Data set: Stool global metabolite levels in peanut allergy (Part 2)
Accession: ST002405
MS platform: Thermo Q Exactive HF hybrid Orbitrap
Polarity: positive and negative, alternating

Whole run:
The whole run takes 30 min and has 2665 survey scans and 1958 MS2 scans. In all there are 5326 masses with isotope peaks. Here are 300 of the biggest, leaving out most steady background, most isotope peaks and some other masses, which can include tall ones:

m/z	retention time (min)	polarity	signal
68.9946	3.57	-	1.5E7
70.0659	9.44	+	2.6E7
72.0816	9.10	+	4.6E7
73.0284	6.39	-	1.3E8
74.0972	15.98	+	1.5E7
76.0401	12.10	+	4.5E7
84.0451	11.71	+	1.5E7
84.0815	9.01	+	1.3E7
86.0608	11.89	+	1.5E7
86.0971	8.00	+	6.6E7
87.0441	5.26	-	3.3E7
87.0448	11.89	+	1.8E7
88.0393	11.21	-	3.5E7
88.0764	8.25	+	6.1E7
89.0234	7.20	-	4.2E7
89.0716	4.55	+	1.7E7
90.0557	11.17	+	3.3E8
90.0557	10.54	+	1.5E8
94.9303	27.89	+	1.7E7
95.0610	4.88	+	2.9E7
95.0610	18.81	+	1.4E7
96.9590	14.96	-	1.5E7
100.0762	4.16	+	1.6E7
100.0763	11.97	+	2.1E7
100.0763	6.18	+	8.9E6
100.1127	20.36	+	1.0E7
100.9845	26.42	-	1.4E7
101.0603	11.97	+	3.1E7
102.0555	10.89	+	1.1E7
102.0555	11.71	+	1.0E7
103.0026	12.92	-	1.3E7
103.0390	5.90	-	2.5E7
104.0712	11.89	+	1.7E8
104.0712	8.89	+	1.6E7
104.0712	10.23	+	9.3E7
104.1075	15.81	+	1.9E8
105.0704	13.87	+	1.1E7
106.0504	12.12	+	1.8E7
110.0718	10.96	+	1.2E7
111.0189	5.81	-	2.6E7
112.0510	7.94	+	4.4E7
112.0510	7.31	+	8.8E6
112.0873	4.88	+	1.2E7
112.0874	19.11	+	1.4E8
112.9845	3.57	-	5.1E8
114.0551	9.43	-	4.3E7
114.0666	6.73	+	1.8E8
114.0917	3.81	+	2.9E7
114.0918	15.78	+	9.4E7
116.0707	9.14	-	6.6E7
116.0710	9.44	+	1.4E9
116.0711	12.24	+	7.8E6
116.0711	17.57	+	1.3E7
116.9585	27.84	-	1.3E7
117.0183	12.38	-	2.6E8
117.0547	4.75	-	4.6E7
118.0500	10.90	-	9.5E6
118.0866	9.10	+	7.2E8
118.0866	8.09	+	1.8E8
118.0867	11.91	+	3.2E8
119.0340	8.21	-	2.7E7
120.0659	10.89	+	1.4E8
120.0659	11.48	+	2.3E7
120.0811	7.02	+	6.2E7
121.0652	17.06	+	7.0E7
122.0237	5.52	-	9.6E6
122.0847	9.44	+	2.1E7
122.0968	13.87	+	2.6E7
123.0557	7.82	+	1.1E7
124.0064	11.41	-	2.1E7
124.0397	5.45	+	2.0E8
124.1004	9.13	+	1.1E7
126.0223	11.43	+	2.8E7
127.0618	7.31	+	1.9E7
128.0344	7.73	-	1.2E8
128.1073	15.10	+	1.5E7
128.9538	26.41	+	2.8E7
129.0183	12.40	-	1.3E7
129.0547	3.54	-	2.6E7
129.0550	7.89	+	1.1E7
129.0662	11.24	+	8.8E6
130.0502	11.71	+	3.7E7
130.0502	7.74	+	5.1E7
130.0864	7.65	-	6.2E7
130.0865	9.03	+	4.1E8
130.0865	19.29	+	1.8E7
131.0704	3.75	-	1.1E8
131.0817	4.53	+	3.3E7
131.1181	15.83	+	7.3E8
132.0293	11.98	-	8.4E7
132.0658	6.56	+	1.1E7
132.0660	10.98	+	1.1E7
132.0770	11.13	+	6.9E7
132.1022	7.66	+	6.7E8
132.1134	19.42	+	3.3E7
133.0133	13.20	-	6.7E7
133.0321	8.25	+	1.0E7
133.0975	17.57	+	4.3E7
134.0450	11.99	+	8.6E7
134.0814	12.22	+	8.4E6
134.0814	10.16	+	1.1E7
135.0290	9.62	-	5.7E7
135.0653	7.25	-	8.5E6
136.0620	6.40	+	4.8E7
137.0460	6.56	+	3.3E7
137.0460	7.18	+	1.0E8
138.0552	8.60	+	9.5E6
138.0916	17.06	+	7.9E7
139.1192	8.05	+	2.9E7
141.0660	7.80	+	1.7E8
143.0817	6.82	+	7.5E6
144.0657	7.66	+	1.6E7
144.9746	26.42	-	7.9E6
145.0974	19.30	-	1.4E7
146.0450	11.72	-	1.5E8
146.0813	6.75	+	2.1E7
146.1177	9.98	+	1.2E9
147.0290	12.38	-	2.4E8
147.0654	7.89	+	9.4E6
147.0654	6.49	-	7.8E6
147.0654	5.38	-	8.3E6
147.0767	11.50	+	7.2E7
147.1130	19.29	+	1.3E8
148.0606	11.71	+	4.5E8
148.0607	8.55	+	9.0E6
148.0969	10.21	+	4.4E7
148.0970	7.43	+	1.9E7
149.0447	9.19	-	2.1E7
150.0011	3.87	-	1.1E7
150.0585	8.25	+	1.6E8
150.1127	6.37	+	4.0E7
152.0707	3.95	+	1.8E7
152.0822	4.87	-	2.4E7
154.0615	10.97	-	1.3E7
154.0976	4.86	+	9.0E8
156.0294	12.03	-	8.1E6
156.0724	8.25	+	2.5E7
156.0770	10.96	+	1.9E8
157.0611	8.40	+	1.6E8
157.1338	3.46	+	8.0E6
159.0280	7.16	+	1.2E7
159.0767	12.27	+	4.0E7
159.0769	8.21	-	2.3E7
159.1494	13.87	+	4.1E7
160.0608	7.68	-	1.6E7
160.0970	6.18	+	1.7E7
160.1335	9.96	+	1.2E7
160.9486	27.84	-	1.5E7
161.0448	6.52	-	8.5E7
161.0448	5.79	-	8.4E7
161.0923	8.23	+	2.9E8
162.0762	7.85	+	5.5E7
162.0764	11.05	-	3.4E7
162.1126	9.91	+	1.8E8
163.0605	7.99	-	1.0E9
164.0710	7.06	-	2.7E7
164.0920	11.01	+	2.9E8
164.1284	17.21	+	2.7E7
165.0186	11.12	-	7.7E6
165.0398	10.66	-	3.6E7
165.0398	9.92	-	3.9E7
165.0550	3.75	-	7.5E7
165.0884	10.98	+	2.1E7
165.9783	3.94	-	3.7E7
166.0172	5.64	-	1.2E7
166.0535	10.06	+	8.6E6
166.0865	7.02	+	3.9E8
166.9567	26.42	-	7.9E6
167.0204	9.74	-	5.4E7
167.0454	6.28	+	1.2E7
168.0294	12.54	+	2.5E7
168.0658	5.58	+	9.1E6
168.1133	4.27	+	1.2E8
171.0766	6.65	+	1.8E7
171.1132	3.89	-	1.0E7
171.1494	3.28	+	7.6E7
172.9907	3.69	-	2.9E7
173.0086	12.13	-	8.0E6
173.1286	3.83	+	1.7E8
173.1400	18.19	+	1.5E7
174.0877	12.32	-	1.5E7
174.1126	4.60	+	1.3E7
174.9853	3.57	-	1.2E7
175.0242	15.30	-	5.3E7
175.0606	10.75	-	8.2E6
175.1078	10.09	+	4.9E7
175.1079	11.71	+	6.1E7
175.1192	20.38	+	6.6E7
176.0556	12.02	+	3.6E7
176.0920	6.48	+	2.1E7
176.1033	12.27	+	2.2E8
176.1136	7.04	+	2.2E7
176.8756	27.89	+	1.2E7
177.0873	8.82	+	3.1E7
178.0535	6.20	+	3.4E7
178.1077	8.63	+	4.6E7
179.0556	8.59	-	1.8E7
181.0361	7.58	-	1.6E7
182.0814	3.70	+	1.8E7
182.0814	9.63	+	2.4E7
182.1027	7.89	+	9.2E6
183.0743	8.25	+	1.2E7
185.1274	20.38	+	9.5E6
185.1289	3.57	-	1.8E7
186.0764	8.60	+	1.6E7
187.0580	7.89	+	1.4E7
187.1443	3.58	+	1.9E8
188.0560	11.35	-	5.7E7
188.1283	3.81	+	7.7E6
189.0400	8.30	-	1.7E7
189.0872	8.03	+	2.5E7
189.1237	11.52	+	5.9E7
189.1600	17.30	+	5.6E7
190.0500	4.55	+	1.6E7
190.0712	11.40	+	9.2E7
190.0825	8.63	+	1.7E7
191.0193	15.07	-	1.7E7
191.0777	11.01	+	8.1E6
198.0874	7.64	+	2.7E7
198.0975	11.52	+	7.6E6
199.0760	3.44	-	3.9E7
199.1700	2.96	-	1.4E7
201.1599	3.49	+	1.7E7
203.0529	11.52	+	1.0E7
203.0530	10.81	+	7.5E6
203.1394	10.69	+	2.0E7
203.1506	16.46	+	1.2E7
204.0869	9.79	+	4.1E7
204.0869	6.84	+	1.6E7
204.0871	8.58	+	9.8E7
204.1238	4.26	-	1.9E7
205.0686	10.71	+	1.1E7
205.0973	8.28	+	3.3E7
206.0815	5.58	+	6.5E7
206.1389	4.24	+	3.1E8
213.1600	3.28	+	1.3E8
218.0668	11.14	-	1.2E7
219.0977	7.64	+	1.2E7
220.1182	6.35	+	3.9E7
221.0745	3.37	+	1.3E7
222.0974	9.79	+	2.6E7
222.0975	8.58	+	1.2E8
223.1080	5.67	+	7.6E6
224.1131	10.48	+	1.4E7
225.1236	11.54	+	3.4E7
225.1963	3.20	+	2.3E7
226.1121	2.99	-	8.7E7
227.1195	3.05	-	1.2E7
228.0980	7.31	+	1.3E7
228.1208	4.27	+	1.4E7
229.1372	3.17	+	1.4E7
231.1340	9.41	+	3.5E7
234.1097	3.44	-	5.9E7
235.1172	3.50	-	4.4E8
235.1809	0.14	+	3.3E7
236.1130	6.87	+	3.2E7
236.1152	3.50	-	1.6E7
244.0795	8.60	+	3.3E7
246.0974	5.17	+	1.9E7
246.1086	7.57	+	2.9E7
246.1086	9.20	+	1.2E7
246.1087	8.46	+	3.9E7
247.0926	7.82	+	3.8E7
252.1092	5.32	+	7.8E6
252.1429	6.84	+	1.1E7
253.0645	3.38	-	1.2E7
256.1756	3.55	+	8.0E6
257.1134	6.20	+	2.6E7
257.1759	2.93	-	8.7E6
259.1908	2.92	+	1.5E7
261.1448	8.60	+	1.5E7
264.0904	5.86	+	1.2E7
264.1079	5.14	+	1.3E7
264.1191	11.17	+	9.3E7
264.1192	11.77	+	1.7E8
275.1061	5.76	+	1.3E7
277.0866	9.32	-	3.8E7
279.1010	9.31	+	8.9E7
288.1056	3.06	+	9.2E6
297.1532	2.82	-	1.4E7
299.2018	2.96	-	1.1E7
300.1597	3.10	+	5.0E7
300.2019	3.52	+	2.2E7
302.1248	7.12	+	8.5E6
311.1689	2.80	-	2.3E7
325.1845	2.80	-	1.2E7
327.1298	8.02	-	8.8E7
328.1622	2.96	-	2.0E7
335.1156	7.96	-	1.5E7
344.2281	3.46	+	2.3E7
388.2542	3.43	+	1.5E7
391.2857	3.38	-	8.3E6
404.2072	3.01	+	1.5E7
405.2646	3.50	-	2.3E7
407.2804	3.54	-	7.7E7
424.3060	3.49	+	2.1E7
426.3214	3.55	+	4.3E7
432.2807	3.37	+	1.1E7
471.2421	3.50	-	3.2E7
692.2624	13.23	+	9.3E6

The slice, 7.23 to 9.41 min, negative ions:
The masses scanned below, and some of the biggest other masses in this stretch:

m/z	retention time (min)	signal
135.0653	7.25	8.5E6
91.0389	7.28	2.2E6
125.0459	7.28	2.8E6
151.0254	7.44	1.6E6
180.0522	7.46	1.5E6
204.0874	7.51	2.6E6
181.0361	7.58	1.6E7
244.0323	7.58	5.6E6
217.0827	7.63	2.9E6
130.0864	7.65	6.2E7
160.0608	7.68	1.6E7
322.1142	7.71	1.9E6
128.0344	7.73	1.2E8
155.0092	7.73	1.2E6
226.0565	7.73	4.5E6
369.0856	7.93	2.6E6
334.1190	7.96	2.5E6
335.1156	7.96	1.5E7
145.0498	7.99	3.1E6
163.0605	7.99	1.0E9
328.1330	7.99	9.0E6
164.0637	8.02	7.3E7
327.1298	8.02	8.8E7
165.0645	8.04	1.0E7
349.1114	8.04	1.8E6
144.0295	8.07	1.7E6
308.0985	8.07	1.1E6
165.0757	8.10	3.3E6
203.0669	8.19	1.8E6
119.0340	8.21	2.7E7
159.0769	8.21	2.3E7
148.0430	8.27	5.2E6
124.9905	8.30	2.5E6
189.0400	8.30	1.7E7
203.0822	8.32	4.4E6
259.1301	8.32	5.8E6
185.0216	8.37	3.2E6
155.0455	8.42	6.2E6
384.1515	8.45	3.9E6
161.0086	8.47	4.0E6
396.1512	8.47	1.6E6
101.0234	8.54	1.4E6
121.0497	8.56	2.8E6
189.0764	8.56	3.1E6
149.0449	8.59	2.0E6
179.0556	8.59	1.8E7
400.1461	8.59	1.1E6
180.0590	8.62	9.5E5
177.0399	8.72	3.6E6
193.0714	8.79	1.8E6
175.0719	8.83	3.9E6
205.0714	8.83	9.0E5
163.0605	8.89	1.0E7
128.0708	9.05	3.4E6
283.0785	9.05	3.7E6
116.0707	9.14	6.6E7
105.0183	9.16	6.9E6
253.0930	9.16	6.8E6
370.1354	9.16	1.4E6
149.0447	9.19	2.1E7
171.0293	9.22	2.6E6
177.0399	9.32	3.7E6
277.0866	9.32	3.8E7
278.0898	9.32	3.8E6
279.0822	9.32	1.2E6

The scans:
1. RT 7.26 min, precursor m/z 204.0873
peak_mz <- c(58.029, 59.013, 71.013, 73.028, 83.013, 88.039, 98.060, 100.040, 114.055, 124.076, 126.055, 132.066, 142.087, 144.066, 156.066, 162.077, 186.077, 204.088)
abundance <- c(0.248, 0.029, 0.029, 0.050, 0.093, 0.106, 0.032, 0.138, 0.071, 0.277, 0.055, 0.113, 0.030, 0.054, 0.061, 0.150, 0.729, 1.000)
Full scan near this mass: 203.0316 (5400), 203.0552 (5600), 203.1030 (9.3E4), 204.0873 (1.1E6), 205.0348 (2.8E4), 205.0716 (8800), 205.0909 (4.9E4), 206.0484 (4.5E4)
Best ion formula, uncertain: C8H14NO5-. This scan alone may not settle the call. (p = 0.79).
Peak formulas, by exact mass:
  204.088 precursor
  186.077 C8H12NO4-
  162.077 C6H12NO4-
  142.087 C7H12NO2-
  132.066 C5H10NO3-
  124.076 C7H10NO-
  100.040 C4H6NO2-

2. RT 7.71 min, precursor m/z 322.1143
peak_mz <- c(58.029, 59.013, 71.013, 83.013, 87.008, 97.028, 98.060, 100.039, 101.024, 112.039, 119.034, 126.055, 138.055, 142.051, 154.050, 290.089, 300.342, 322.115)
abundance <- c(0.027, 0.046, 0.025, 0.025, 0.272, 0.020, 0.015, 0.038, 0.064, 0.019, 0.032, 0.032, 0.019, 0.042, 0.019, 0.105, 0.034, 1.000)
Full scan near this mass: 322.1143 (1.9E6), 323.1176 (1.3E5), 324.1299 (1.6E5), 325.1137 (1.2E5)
Likely formula C12H21NO9 ([M-H]-, ion C12H20NO9-).

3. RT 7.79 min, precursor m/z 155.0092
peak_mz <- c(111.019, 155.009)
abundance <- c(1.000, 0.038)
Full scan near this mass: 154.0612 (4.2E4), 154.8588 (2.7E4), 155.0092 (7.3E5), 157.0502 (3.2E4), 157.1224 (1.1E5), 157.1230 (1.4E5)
The ion is C5H3N2O4-. This scan alone may not settle the call.

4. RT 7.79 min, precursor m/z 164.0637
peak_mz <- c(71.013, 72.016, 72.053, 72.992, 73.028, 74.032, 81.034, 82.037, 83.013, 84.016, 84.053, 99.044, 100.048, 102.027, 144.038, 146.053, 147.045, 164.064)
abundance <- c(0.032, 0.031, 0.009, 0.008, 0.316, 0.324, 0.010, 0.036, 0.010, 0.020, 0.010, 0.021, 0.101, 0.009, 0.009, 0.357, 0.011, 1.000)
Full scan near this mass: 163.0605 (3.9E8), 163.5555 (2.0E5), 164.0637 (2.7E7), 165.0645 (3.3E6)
Precursor loses H2O to 146.053, CH2O2 + H2O to 100.048.

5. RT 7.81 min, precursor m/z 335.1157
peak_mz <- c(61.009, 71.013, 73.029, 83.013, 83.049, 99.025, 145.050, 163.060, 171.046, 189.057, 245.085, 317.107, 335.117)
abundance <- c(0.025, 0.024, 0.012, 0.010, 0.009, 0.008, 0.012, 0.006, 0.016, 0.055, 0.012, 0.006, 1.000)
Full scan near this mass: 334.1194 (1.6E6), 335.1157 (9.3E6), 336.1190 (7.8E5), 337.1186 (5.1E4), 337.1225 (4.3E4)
Precursor loses H2O to 317.107, C6H10O4 to 189.057.

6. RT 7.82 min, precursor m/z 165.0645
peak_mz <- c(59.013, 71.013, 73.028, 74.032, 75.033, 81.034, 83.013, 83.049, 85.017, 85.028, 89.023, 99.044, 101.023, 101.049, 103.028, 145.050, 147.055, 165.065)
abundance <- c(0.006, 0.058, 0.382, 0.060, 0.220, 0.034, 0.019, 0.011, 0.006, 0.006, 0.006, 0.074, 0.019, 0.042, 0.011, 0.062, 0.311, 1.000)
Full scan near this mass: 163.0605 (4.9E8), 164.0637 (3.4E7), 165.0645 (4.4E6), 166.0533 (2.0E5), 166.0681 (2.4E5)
Precursor loses H2O to 147.055, CH2O2 + H2O to 101.049.

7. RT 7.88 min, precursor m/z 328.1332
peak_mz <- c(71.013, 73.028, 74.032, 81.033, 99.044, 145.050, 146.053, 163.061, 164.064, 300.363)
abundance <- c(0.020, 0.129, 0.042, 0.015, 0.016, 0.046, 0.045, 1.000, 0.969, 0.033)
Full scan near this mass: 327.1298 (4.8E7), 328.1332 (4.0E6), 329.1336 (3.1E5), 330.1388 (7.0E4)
The ion is C12H23O10-. What was isolated is the M+1 isotope of that ion.

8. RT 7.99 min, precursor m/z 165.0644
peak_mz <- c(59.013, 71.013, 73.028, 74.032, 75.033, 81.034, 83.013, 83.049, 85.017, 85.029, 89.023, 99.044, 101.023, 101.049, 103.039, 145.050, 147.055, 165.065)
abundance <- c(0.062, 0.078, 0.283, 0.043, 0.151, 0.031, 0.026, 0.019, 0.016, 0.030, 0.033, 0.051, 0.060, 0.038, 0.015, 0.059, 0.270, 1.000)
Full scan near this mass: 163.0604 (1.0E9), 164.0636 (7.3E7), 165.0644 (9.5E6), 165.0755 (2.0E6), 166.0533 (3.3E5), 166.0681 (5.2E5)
Precursor loses H2O to 147.055, CH2O2 + H2O to 101.049.

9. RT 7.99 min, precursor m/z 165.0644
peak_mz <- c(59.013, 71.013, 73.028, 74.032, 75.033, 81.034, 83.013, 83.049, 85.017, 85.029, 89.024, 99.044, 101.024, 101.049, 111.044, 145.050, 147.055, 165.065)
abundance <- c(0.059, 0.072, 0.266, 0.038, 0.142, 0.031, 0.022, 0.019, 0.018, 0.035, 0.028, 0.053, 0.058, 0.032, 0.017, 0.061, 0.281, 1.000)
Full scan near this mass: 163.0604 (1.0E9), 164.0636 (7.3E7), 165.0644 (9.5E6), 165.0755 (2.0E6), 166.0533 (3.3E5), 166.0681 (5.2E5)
Precursor loses H2O to 147.055, CH2O2 + H2O to 101.049.

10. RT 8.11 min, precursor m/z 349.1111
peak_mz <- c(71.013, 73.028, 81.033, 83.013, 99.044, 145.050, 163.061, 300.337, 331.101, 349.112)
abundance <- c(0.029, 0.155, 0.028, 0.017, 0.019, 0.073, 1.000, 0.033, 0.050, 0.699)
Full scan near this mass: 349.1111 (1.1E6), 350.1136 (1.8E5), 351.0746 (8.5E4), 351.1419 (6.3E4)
The ion is C12H22NaO10-. This ion alone may not settle the call. (p = 0.97).
Peak formulas, by exact mass:
  349.112 precursor
  331.101 C12H20NaO9-
  163.061 C6H11O5-

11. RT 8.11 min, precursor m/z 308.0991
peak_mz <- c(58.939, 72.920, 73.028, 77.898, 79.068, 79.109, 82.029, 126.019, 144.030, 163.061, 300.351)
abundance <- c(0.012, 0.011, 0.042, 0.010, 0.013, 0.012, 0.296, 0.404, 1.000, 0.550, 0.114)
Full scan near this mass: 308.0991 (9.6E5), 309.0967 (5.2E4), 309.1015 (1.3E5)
Tentative formulas, best first: C11H18NO9-, score 0.87. The first would be C11H19NO9 as [M-H]-. Under C11H18NO9-: assigned ions: 163.061 C6H11O5-, 144.030 C5H6NO4-, 126.019 C5H4NO3-.

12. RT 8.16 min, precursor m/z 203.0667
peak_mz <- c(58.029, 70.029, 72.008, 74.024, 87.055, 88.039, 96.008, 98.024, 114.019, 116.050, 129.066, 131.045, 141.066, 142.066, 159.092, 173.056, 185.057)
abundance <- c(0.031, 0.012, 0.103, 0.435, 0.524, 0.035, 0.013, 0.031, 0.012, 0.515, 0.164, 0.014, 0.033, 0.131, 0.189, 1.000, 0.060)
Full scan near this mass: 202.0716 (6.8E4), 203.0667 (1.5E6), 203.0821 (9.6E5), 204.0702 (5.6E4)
Precursor loses CH2O to 173.056, C2H2O3 to 129.066, C5H7NO3 to 74.024. Low-mass fragments fit 173.056 C6H9N2O4-.

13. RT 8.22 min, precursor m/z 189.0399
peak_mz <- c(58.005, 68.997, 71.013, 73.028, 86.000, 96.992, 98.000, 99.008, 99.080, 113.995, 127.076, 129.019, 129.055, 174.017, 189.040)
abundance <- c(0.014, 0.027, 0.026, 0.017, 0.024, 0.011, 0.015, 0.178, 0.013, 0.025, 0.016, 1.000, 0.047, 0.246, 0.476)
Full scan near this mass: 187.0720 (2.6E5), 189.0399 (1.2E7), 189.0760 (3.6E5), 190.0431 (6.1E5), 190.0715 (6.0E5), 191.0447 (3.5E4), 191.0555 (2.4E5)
Precursor loses C2H4O2 to 129.019. Tentative formulas, best first: C7H9O6-, score 0.90. The first would be C7H10O6 as [M-H]-.

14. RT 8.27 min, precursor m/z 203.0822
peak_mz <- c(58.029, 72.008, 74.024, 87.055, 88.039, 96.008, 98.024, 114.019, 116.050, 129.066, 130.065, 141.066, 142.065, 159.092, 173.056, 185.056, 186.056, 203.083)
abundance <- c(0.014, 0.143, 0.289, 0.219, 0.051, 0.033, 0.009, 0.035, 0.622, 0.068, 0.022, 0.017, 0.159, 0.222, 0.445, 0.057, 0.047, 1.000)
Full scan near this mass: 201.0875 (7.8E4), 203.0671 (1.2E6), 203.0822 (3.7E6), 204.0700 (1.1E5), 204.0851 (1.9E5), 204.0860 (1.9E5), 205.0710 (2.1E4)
Best ion formula, uncertain: C11H11N2O2-. The call may need more than this one scan.

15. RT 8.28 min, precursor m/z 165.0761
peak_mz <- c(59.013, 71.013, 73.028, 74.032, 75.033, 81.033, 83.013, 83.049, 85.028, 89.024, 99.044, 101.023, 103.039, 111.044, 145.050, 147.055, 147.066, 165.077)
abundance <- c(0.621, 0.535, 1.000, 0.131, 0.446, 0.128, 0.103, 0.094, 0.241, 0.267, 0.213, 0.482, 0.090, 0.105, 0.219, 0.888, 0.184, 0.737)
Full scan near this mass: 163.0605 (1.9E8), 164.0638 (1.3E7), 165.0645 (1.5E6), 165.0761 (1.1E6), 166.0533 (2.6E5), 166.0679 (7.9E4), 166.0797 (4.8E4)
Low-mass fragments fit 89.024 C3H5O3-. The spectrum may be mixed.

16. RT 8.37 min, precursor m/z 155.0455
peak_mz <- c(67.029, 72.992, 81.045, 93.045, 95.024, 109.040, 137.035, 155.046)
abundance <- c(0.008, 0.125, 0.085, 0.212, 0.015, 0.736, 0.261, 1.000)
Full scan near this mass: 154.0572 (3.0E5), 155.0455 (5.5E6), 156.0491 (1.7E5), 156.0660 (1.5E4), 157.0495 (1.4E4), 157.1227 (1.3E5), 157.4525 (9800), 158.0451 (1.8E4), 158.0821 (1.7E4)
Precursor loses H2O to 137.035, CH2O2 to 109.040, C2H2O3 to 81.045.

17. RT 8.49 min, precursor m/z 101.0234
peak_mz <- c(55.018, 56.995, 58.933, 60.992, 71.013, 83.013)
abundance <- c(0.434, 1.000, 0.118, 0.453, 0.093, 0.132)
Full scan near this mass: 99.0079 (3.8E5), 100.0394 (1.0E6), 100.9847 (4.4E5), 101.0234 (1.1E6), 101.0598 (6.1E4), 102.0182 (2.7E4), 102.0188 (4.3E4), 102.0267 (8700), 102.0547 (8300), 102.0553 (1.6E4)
Precursor loses H2O to 83.013, CH2O2 to 55.018.

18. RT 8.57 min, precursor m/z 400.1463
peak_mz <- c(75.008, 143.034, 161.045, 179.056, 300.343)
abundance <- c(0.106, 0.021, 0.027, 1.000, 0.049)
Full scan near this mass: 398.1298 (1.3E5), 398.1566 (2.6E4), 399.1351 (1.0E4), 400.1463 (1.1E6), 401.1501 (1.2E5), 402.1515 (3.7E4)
Best ion formula, uncertain: C14H26NO12-. (p = 0.68).
Peak formulas, by exact mass:
  179.056 C6H11O6-

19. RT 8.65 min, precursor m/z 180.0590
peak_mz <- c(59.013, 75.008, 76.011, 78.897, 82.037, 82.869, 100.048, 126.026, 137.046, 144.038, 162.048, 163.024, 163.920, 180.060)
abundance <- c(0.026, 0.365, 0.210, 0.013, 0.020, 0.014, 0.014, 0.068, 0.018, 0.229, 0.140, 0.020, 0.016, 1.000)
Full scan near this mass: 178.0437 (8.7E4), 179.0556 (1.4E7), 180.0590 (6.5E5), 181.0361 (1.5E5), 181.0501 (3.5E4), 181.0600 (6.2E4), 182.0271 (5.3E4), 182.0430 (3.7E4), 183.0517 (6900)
Precursor loses H2O to 162.048, 2 H2O to 144.038, 3 H2O to 126.026.

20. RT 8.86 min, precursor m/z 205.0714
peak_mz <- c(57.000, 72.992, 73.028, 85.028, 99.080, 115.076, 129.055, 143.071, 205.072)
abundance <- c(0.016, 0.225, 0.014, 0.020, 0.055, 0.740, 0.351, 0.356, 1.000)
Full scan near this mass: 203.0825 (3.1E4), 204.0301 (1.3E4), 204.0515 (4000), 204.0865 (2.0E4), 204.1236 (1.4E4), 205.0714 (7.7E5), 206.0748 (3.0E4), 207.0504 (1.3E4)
Best ion formula, uncertain: C8H13O6-. This ion alone may not settle the call.

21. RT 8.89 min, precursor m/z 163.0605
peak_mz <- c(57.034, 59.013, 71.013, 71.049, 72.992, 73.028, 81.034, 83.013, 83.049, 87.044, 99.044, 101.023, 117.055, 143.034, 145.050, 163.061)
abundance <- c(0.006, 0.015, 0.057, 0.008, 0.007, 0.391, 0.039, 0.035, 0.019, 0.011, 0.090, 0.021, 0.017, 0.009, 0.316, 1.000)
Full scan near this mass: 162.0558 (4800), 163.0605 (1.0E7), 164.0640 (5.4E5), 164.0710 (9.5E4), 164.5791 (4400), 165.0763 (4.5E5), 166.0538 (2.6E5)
Best ion formula, uncertain: C6H11O5-. This ion alone may not settle the call.

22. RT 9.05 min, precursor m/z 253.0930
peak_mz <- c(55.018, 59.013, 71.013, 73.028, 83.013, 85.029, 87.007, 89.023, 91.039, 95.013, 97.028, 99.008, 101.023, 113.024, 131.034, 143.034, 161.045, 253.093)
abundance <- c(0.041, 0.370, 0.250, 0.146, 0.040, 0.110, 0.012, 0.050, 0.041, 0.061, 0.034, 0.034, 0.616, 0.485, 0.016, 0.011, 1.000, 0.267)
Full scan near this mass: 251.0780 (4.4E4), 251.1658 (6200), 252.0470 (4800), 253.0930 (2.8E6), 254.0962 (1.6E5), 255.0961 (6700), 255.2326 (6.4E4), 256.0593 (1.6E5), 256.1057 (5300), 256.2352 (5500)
Best ion formula, uncertain: C9H17O8-. The call may need more than this one scan.

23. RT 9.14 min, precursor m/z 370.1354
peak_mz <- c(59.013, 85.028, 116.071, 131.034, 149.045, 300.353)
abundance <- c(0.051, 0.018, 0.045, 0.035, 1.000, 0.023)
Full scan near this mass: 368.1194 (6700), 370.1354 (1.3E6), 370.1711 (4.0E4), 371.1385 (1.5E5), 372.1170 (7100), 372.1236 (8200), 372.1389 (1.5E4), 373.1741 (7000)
No annotation.

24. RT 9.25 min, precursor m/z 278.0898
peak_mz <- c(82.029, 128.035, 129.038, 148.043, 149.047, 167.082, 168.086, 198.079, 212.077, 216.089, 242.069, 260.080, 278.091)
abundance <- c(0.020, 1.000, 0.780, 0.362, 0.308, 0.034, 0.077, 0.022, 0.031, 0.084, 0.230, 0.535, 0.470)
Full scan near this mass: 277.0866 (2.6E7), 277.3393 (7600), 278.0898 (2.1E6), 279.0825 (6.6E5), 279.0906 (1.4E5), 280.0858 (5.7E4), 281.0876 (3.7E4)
The ion is C10H17N2O5S-. What was isolated is the M+1 isotope of that ion.

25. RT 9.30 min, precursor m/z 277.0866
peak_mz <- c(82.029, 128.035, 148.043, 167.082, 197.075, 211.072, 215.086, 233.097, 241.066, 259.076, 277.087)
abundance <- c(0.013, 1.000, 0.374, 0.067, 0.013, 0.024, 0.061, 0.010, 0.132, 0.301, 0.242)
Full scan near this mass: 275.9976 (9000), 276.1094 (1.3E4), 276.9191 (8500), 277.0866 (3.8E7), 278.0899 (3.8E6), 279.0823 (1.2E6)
Level 2: gamma-Glutamylmethionine | C10H18N2O5S | [M-H]- | CSCCC(N=C(O)CCC(N)C(=O)O)C(=O)O Stereochemistry is not determined. Belongs to Organic acids and derivatives > Carboxylic acids and derivatives.
Peak formulas, by exact mass:
  277.087 precursor
  259.076 C10H15N2O4S-
  241.066 C10H13N2O3S-
  215.086 C9H15N2O2S-
  211.072 C9H11N2O4-
  197.075 C9H13N2OS-
  167.082 C8H11N2O2-
  148.043 C5H10NO2S-
  128.035 C5H6NO3-

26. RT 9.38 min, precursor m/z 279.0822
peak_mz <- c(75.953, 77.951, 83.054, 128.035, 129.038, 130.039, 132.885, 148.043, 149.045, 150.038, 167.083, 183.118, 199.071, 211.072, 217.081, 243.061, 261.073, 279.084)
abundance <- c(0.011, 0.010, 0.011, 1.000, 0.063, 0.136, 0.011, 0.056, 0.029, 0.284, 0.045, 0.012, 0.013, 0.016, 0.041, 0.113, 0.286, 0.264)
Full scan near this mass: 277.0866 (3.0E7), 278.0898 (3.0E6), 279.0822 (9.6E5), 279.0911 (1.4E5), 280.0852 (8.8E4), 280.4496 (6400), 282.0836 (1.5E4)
Precursor loses H2O to 261.073, 2 H2O to 243.061, C5H7NO3 to 150.038. Tentative formulas, best first: C13H15N2O3S-, score 0.09.

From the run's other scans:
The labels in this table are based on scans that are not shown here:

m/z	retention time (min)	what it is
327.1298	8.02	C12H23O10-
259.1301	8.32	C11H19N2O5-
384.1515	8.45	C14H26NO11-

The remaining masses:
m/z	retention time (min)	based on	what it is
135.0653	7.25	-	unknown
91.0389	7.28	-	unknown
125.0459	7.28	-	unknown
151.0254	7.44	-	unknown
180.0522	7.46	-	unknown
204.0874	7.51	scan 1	tentatively C8H14NO5-
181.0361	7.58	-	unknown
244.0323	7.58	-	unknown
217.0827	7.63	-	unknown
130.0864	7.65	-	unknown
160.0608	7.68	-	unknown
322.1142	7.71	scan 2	probably C12H21NO9 [M-H]-
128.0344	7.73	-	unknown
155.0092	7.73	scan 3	probably C5H3N2O4-
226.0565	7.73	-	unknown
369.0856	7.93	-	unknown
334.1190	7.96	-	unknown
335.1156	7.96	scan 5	unknown
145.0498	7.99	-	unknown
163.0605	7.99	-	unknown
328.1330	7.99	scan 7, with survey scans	probably an isotope peak of 327.1298
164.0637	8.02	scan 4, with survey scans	probably an isotope peak of 163.0605
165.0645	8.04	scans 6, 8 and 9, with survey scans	probably an isotope peak of 163.0605
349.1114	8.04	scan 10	probably C12H22NaO10-
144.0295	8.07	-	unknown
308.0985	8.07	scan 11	unknown
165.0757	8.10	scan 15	unknown
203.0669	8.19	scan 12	unknown
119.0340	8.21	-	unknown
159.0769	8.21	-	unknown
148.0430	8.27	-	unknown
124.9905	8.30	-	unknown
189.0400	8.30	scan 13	unknown
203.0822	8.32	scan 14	tentatively C11H11N2O2-
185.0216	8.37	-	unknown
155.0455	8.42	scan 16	unknown
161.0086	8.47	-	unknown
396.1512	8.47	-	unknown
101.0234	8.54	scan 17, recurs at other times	unknown (perhaps background, or a peak's tail)
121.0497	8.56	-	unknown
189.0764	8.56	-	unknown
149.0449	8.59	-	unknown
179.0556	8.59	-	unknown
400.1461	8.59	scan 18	tentatively C14H26NO12-
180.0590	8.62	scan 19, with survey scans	probably an isotope peak of 179.0556
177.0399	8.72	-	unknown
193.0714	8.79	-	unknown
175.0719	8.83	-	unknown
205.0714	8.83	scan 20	tentatively C8H13O6-
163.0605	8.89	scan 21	tentatively C6H11O5-
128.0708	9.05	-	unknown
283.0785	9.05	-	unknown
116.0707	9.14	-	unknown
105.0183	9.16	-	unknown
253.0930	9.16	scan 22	tentatively C9H17O8-
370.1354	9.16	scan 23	unknown
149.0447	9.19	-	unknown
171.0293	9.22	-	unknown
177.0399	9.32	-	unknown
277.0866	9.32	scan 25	putatively gamma-Glutamylmethionine, C10H18N2O5S [M-H]-
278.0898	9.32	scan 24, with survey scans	probably an isotope peak of 277.0866
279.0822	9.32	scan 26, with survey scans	probably an isotope peak of 277.0866